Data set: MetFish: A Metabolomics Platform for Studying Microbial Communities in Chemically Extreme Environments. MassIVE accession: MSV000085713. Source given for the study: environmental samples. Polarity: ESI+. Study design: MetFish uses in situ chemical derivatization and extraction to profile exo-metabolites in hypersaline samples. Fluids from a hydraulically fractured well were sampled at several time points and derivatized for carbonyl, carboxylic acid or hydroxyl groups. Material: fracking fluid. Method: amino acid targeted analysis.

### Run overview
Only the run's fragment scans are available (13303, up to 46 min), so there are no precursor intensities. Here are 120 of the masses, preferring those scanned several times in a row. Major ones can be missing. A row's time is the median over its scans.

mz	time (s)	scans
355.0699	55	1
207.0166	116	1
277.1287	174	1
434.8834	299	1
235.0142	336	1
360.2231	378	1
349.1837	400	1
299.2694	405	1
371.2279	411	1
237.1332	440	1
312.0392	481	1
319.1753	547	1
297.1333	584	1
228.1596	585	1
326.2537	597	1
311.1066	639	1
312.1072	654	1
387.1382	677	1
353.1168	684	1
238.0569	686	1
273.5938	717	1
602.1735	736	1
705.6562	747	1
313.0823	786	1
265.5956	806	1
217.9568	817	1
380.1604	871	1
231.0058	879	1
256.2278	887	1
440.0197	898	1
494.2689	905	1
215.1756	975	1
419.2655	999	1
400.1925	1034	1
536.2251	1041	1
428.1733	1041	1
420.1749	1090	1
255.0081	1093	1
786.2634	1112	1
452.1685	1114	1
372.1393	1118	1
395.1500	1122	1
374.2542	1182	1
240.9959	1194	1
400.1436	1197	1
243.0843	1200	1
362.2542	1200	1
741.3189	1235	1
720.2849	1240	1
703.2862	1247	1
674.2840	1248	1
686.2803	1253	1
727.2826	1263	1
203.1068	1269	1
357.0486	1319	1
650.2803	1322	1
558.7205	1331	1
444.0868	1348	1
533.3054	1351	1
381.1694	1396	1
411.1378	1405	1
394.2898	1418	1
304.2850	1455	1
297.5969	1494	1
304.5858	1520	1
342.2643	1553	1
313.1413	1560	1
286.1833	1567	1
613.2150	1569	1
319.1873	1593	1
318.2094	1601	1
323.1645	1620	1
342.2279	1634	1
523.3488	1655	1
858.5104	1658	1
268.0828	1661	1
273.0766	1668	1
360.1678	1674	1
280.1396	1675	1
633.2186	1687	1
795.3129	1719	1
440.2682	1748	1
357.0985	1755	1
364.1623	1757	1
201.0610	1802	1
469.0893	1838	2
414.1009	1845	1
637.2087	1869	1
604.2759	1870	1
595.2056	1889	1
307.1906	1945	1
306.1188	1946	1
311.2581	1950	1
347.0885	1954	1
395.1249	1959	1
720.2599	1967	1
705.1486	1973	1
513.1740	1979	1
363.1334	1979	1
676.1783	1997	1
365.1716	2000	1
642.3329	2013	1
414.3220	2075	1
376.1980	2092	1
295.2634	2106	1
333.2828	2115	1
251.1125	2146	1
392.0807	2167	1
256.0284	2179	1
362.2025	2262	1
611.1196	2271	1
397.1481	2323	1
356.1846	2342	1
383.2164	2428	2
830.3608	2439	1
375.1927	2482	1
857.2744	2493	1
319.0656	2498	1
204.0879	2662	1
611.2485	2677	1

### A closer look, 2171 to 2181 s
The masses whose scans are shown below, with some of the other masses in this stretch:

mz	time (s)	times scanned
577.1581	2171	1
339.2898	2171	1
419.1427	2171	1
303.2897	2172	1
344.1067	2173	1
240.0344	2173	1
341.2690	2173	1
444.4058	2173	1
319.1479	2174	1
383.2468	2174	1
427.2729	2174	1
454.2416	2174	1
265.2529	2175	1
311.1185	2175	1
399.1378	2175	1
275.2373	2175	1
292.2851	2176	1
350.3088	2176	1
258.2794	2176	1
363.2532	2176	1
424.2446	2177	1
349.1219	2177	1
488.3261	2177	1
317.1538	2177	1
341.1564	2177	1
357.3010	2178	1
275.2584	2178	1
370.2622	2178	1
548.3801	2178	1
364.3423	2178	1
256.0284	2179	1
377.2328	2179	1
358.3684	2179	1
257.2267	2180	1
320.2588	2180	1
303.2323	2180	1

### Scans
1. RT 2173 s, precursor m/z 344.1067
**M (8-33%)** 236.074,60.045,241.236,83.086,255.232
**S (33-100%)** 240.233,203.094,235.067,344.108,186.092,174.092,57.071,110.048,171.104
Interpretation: Small ions: 83.086 C6H11+, 60.045 C2H6NO+, 57.071 C4H9+.

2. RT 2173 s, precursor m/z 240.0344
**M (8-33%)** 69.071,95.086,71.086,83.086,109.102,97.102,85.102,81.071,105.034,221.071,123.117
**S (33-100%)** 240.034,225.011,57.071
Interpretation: Tentative formulas, best first: C12H12Cl2N+, score 0.80. Under C12H12Cl2N+: peaks explained: 95.086 C7H11+, 83.086 C6H11+, 81.071 C6H9+, 69.071 C5H9+, 57.071 C4H9+.

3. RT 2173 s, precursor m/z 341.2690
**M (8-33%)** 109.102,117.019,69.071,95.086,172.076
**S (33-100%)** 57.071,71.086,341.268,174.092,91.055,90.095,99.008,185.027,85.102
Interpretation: Ion C20H37O4+, likely [M+H]+ of C20H36O4; structure open. Confidence 0.96.
Assigned peaks: 57.071 C4H9+ | 69.071 C5H9+ | 71.086 C5H11+ | 85.102 C6H13+ | 91.055 C7H7+ | 95.086 C7H11+ | 99.008 C4H3O3+ | 109.102 C8H13+ | 117.019 C4H5O4+ | 341.268 C20H37O4+ precursor

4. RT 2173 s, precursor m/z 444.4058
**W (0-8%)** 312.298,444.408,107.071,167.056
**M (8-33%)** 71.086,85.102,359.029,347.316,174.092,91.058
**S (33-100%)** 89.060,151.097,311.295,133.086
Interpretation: Ion formula probably C26H54NO4+. Confidence 0.78.
Assigned peaks: 71.086 C5H11+ | 85.102 C6H13+ | 107.071 C4H11O3+ | 151.097 C6H15O4+ | 311.295 C20H39O2+ (loss of C6H15NO2) | 347.316 C20H43O4+ (loss of C6H11N) | 444.408 C26H54NO4+ precursor

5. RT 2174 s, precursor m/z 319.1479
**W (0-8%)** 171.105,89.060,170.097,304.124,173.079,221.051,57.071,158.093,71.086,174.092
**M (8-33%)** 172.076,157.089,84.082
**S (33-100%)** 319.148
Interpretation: [M+H]+ of C17H22N2O2S, probably N,N-dimethyl-5-piperidin-1-ylsulfonylnaphthalen-1-amine, CN(C)c1cccc2c(S(=O)(=O)N3CCCCC3)cccc12. Confidence 0.74. Likely class: Naphthalenes.
Candidates for C17H22N2O2S [M+H]+, with the chance of each: N,N-dimethyl-5-piperidin-1-ylsulfonylnaphthalen-1-amine, CN(C)c1cccc2c(S(=O)(=O)N3CCCCC3)cccc12: 0.74 | not listed: 0.26
Assigned peaks: 57.071 C4H9+ | 71.086 C5H11+ | 84.082 C5H10N+ tetrahydropyridinium (piperidine type) | 157.089 C11H11N+• | 172.076 C11H10NO+ (loss of C6H13NOS) | 319.148 C17H23N2O2S+ precursor

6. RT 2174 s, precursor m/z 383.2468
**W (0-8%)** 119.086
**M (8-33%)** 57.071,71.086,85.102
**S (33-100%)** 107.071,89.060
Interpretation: [M+H]+ of C18H38O6S; a weak lead is 2-(2-tetradecoxyethoxy)ethyl hydrogen sulfate, CCCCCCCCCCCCCCOCCOCCOS(=O)(=O)O or something close to it. Confidence 0.51. Likely class: Organic sulfuric acids and derivatives.
Candidates for C18H38O6S [M+H]+, with the chance of each: 2-(2-tetradecoxyethoxy)ethyl hydrogen sulfate, CCCCCCCCCCCCCCOCCOCCOS(=O)(=O)O: 0.38 | not listed: 0.62
Assigned peaks: 57.071 C4H9+ | 71.086 C5H11+ | 85.102 C6H13+ | 89.060 C4H9O2+ | 107.071 C4H11O3+ | 119.086 C9H11+

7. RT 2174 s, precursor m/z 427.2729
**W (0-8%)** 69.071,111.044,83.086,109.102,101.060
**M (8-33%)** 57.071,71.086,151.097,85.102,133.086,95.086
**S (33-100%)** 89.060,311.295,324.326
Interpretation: [M+H]+ of C20H42O7S; a weak lead is 2-[2-(2-tetradecoxyethoxy)ethoxy]ethyl hydrogen sulfate, CCCCCCCCCCCCCCOCCOCCOCCOS(=O)(=O)O or something close to it. Confidence 0.52. Likely class: Organic sulfuric acids and derivatives.
Candidates for C20H42O7S [M+H]+, with the chance of each: 2-[2-(2-tetradecoxyethoxy)ethoxy]ethyl hydrogen sulfate, CCCCCCCCCCCCCCOCCOCCOCCOS(=O)(=O)O: 0.42 | not listed: 0.58
Assigned peaks: 57.071 C4H9+ | 69.071 C5H9+ | 71.086 C5H11+ | 83.086 C6H11+ | 85.102 C6H13+ | 89.060 C4H9O2+ | 95.086 C7H11+ | 101.060 C5H9O2+ | 109.102 C8H13+ | 111.044 C6H7O2+ | 133.086 C6H13O3+ | 151.097 C6H15O4+

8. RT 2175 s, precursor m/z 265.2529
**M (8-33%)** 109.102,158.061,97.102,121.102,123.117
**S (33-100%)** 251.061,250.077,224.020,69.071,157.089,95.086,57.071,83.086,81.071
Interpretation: The ion is C18H33O+. Confidence 1.00.
Assigned peaks: 57.071 C4H9+ | 69.071 C5H9+ (loss of C13H24O) | 81.071 C6H9+ (loss of C12H24O) | 83.086 C6H11+ (loss of C12H22O) | 95.086 C7H11+ (loss of C11H22O) | 97.102 C7H13+ (loss of C11H20O) | 109.102 C8H13+ (loss of C10H20O) | 121.102 C9H13+ (loss of C9H20O) | 123.117 C9H15+ (loss of C9H18O)

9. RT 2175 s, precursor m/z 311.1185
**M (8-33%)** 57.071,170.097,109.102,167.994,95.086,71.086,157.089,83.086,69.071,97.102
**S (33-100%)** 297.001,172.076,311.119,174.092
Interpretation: Small ions: 109.102 C8H13+, 97.102 C7H13+, 95.086 C7H11+, 83.086 C6H11+, 71.086 C5H11+, 69.071 C5H9+, 57.071 C4H9+.

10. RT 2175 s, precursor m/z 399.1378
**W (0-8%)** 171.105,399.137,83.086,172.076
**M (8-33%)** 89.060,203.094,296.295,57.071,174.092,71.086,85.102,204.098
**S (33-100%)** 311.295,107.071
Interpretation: Small ions: 107.071 C4H11O3+, 89.060 C4H9O2+, 85.102 C6H13+, 83.086 C6H11+, 71.086 C5H11+, 57.071 C4H9+. Possible markers: 89.060 (polyethylene glycol unit).

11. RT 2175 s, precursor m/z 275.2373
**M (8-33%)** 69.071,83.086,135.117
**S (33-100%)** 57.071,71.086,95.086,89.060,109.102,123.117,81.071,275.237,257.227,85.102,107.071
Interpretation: The ion is C19H31O+. Confidence 1.00.
Assigned peaks: 57.071 C4H9+ | 69.071 C5H9+ | 71.086 C5H11+ | 81.071 C6H9+ (loss of C13H22O) | 83.086 C6H11+ (loss of C13H20O) | 85.102 C6H13+ (loss of C13H18O) | 95.086 C7H11+ (loss of C12H20O) | 109.102 C8H13+ (loss of C11H18O) | 123.117 C9H15+ (loss of C10H16O) | 135.117 C10H15+ (loss of C9H16O) | 257.227 C19H29+ (loss of H2O) | 275.237 C19H31O+ precursor

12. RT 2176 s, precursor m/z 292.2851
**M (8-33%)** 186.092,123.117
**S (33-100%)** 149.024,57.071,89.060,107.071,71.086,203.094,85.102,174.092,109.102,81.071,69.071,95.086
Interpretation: Ion formula probably C16H38NO3+. Confidence 0.68.
Assigned peaks: 57.071 C4H9+ | 69.071 C5H9+ | 71.086 C5H11+ | 81.071 C6H9+ | 85.102 C6H13+ | 95.086 C7H11+ | 107.071 C4H11O3+ (loss of C12H27N) | 109.102 C8H13+ | 123.117 C9H15+

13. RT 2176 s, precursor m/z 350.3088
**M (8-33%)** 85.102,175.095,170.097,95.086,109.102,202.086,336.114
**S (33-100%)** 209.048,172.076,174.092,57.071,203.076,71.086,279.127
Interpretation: Small ions: 109.102 C8H13+, 95.086 C7H11+, 85.102 C6H13+, 71.086 C5H11+, 57.071 C4H9+.

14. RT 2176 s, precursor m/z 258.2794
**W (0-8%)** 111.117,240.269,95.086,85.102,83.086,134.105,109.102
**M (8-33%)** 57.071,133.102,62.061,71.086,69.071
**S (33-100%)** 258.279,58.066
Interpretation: Ion C16H36NO+, likely [M+H]+ of C16H35NO; structure open. Confidence 0.83.
Assigned peaks: 57.071 C4H9+ | 58.066 C3H8N+ | 62.061 C2H8NO+ (loss of C14H28) | 69.071 C5H9+ | 71.086 C5H11+ (loss of C11H25NO) | 83.086 C6H11+ | 85.102 C6H13+ (loss of C10H23NO) | 95.086 C7H11+ | 109.102 C8H13+ | 111.117 C8H15+ | 240.269 C16H34N+ (loss of H2O) | 258.279 C16H36NO+ precursor

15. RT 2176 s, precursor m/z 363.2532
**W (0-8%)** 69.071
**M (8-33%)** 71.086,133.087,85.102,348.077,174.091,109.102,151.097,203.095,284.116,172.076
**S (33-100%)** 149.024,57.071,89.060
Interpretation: Ion C22H35O4+, likely [M+H]+ of C22H34O4; structure open. Confidence 0.93. Likely class: Benzene and substituted derivatives.
Candidates for C22H34O4 [M+H]+, with the chance of each: Diisoheptyl phthalate, CC(C)CCCCOC(=O)c1ccccc1C(=O)OCCCCC(C)C: 0.25 | Diheptyl phthalate, CCCCCCCOC(=O)c1ccccc1C(=O)OCCCCCCC: 0.10 | bis(2-ethylpentyl) benzene-1,2-dicarboxylate, CCCC(CC)COC(=O)c1ccccc1C(=O)OCC(CC)CCC: 0.03 | bis(2,4-dimethylpentan-3-yl) benzene-1,2-dicarboxylate, CC(C)C(OC(=O)c1ccccc1C(=O)OC(C(C)C)C(C)C)C(C)C: 0.03 | bis(3-ethylpentan-3-yl) benzene-1,2-dicarboxylate, CCC(CC)(CC)OC(=O)c1ccccc1C(=O)OC(CC)(CC)CC: 0.03 | not listed: 0.56
Assigned peaks: 57.071 C4H9+ | 69.071 C5H9+ | 71.086 C5H11+ | 85.102 C6H13+ | 109.102 C8H13+ | 149.024 C8H5O3+ | 151.097 C6H15O4+

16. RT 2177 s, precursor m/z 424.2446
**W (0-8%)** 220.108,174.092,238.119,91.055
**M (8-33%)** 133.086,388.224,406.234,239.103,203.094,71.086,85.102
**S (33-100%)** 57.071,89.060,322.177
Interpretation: Ion formula probably C21H34N3O6+. Confidence 0.57.
Assigned peaks: 57.071 C4H9+ | 71.086 C5H11+ | 85.102 C6H13+ | 91.055 C7H7+ | 203.094 C12H13NO2+• | 220.108 C11H14N3O2+ | 238.119 C11H16N3O3+ (loss of C10H18O3) | 239.103 C11H15N2O4+ (loss of C10H19NO2) | 322.177 C16H24N3O4+ (loss of C5H10O2) | 388.224 C21H30N3O4+ (loss of 2 H2O)

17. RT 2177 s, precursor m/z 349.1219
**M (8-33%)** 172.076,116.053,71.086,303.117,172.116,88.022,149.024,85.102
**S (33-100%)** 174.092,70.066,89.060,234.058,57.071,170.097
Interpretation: Tentatively CN(C)c1cccc2c(S(=O)(=O)N3CCCC3C(=O)O)cccc12 (C17H20N2O4S, [M+H]+). Confidence 0.55. Likely class: Naphthalenes.
Candidates for C17H20N2O4S [M+H]+, with the chance of each: CN(C)c1cccc2c(S(=O)(=O)N3CCCC3C(=O)O)cccc12: 0.55 | not listed: 0.45
Assigned peaks: 57.071 C4H9+ | 70.066 C4H8N+ | 71.086 C5H11+ | 85.102 C6H13+ | 88.022 C3H6NS+ | 116.053 C5H10NS+ | 149.024 C8H5O3+ | 172.076 C11H10NO+ (loss of C6H11NO3S) | 303.117 C16H19N2O2S+ (loss of CH2O2)

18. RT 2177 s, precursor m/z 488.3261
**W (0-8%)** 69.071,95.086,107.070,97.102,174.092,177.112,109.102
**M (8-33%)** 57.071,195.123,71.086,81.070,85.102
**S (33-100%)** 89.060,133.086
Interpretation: [M+NH4]+ of C22H46O8S; a weak lead is CCCCCCCCCCCCCCOCCOCCOCCOCCOS(=O)(=O)O or something close to it. Confidence 0.52. Likely class: Organic sulfuric acids and derivatives.
Candidates for C22H46O8S [M+NH4]+, with the chance of each: CCCCCCCCCCCCCCOCCOCCOCCOCCOS(=O)(=O)O: 0.36 | not listed: 0.64
Assigned peaks: 57.071 C4H9+ | 69.071 C5H9+ | 71.086 C5H11+ | 81.070 C6H9+ | 85.102 C6H13+ | 89.060 C4H9O2+ | 95.086 C7H11+ | 97.102 C7H13+ | 107.070 C4H11O3+ | 109.102 C8H13+ | 133.086 C6H13O3+ | 177.112 C8H17O4+ | 195.123 C8H19O5+

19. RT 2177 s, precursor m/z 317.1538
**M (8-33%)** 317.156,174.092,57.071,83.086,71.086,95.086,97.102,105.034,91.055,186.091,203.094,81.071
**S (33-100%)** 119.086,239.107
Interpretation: Neutral losses: C6H6 to 239.107. Tentative formulas, best first: C22H21O2+, score 0.63; C14H25N2O4S+, score 0.09. Under C22H21O2+: fragments: 239.107 C16H15O2+, 119.086 C9H11+, 105.034 C7H5O+, 97.102 C7H13+, 95.086 C7H11+, 91.055 C7H7+, 83.086 C6H11+, 81.071 C6H9+, 71.086 C5H11+, 57.071 C4H9+.

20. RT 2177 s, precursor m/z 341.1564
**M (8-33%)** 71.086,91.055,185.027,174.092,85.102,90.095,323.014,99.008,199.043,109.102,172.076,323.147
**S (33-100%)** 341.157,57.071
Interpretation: Neutral losses: H2O to 323.147. Small ions: 109.102 C8H13+, 99.008 C4H3O3+, 91.055 C7H7+, 85.102 C6H13+, 71.086 C5H11+, 57.071 C4H9+. Possible markers: 91.055 (benzyl or tropylium). Tentative formulas, best first: C12H25N2O9+, score 0.46.

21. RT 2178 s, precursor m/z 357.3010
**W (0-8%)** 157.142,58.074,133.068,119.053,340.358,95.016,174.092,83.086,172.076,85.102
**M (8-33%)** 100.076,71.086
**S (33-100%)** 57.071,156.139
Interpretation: Ion formula probably C21H41O4+. Confidence 0.53.
Assigned peaks: 57.071 C4H9+ | 71.086 C5H11+

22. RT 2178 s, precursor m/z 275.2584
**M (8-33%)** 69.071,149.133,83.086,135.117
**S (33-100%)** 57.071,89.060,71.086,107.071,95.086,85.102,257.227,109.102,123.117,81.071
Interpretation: Ion C16H35O3+, likely [M+H]+ of C16H34O3; structure open. Confidence 0.98.
Assigned peaks: 57.071 C4H9+ | 69.071 C5H9+ | 71.086 C5H11+ | 81.071 C6H9+ | 83.086 C6H11+ | 85.102 C6H13+ (loss of C10H22O3) | 95.086 C7H11+ | 107.071 C4H11O3+ (loss of C12H24) | 109.102 C8H13+ | 123.117 C9H15+ | 135.117 C10H15+ | 149.133 C11H17+

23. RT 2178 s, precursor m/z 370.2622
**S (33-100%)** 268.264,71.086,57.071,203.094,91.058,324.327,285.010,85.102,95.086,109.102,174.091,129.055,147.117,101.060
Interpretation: Small ions: 147.117 C11H15+, 129.055 C6H9O3+, 109.102 C8H13+, 101.060 C5H9O2+, 95.086 C7H11+, 85.102 C6H13+, 71.086 C5H11+, 57.071 C4H9+.

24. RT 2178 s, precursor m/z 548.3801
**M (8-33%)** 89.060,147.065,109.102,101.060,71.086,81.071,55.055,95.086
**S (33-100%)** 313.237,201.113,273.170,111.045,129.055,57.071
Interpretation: Ion C28H54NO9+, likely [M+NH4]+ of C28H50O9; structure open. Confidence 0.94.
Assigned peaks: 55.055 C4H7+ | 57.071 C4H9+ | 71.086 C5H11+ | 81.071 C6H9+ | 89.060 C4H9O2+ | 95.086 C7H11+ | 101.060 C5H9O2+ | 109.102 C8H13+ | 111.045 C6H7O2+ | 129.055 C6H9O3+ | 147.065 C6H11O4+ | 201.113 C10H17O4+

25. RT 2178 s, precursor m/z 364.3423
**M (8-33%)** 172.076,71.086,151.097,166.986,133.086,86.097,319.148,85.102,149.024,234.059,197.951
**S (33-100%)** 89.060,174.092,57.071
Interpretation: Ion formula probably C20H46NO4+. Confidence 0.74.
Assigned peaks: 57.071 C4H9+ | 71.086 C5H11+ | 85.102 C6H13+ | 151.097 C6H15O4+

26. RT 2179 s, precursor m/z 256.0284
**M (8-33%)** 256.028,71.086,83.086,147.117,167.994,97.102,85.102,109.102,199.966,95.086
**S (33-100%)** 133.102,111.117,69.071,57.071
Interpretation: Neutral losses: C4H8 to 199.966.

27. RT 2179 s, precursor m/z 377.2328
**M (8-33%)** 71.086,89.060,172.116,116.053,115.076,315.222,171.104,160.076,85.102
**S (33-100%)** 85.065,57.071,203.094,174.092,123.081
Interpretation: Ion formula probably C22H33O5+. Confidence 0.87.
Assigned peaks: 57.071 C4H9+ | 71.086 C5H11+ | 85.065 C5H9O+ | 85.102 C6H13+ | 115.076 C6H11O2+ | 123.081 C8H11O+

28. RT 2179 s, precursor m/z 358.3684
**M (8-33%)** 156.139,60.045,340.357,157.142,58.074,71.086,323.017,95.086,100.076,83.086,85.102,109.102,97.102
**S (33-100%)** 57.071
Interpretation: Ion C22H48NO2+, likely [M+H]+ of C22H47NO2; structure open. Confidence 0.78.
Assigned peaks: 57.071 C4H9+ | 60.045 C2H6NO+ | 71.086 C5H11+ | 83.086 C6H11+ | 85.102 C6H13+ | 95.086 C7H11+ | 97.102 C7H13+ | 100.076 C5H10NO+ | 109.102 C8H13+ | 156.139 C9H18NO+

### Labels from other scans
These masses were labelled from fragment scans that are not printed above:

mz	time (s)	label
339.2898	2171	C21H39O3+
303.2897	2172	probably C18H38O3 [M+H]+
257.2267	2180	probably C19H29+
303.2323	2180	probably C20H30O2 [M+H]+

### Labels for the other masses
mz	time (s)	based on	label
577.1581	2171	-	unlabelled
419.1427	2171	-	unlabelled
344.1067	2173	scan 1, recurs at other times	unlabelled (perhaps background, or a peak's tail)
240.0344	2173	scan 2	unlabelled
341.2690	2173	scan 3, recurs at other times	probably C20H36O4 [M+H]+ (perhaps background, or a peak's tail)
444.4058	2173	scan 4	tentatively C26H54NO4+
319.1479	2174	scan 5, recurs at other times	likely N,N-dimethyl-5-piperidin-1-ylsulfonylnaphthalen-1-amine, C17H22N2O2S [M+H]+ (perhaps background, or a peak's tail)
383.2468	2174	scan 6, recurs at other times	tentatively 2-(2-tetradecoxyethoxy)ethyl hydrogen sulfate or an isomer, C18H38O6S [M+H]+, usually a lab contaminant (perhaps background, or a peak's tail)
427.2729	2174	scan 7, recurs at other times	tentatively 2-[2-(2-tetradecoxyethoxy)ethoxy]ethyl hydrogen sulfate or an isomer, C20H42O7S [M+H]+, usually a lab contaminant (perhaps background, or a peak's tail)
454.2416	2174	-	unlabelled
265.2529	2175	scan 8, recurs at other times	C18H33O+ (perhaps background, or a peak's tail)
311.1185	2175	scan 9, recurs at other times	unlabelled (perhaps background, or a peak's tail)
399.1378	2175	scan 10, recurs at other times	unlabelled (perhaps background, or a peak's tail)
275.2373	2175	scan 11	C19H31O+
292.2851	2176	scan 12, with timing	probably [M+NH4]+ of the molecule that gives 275.2584 (C16H34O3)
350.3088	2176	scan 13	unlabelled
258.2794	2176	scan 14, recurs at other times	probably C16H35NO [M+H]+ (perhaps background, or a peak's tail)
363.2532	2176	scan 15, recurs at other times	probably C22H34O4 [M+H]+ (perhaps background, or a peak's tail)
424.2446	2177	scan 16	tentatively C21H34N3O6+
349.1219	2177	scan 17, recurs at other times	tentatively CN(C)c1cccc2c(S(=O)(=O)N3CCCC3C(=O)O)cccc12, C17H20N2O4S [M+H]+ (perhaps background, or a peak's tail)
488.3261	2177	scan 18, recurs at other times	tentatively CCCCCCCCCCCCCCOCCOCCOCCOCCOS(=O)(=O)O or an isomer, C22H46O8S [M+NH4]+, usually a lab contaminant (perhaps background, or a peak's tail)
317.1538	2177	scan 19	unlabelled
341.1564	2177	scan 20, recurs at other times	unlabelled (perhaps background, or a peak's tail)
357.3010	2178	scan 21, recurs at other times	tentatively C21H41O4+ (perhaps background, or a peak's tail)
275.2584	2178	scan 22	probably C16H34O3 [M+H]+
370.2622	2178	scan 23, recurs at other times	unlabelled (perhaps background, or a peak's tail)
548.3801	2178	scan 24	probably C28H50O9 [M+NH4]+
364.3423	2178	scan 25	tentatively C20H46NO4+
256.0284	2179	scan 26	unlabelled
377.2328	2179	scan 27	tentatively C22H33O5+
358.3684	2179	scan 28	probably C22H47NO2 [M+H]+
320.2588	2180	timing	probably [M+NH4]+ of the molecule that gives 303.2323 (C20H30O2)

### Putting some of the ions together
- At 2178 s, 2 masses probably come from one molecule, C16H34O3: 275.2584 [M+H]+ and 292.2851 [M+NH4]+.
- At 2180 s, 2 masses probably come from one molecule, C20H30O2: 303.2323 [M+H]+ and 320.2588 [M+NH4]+.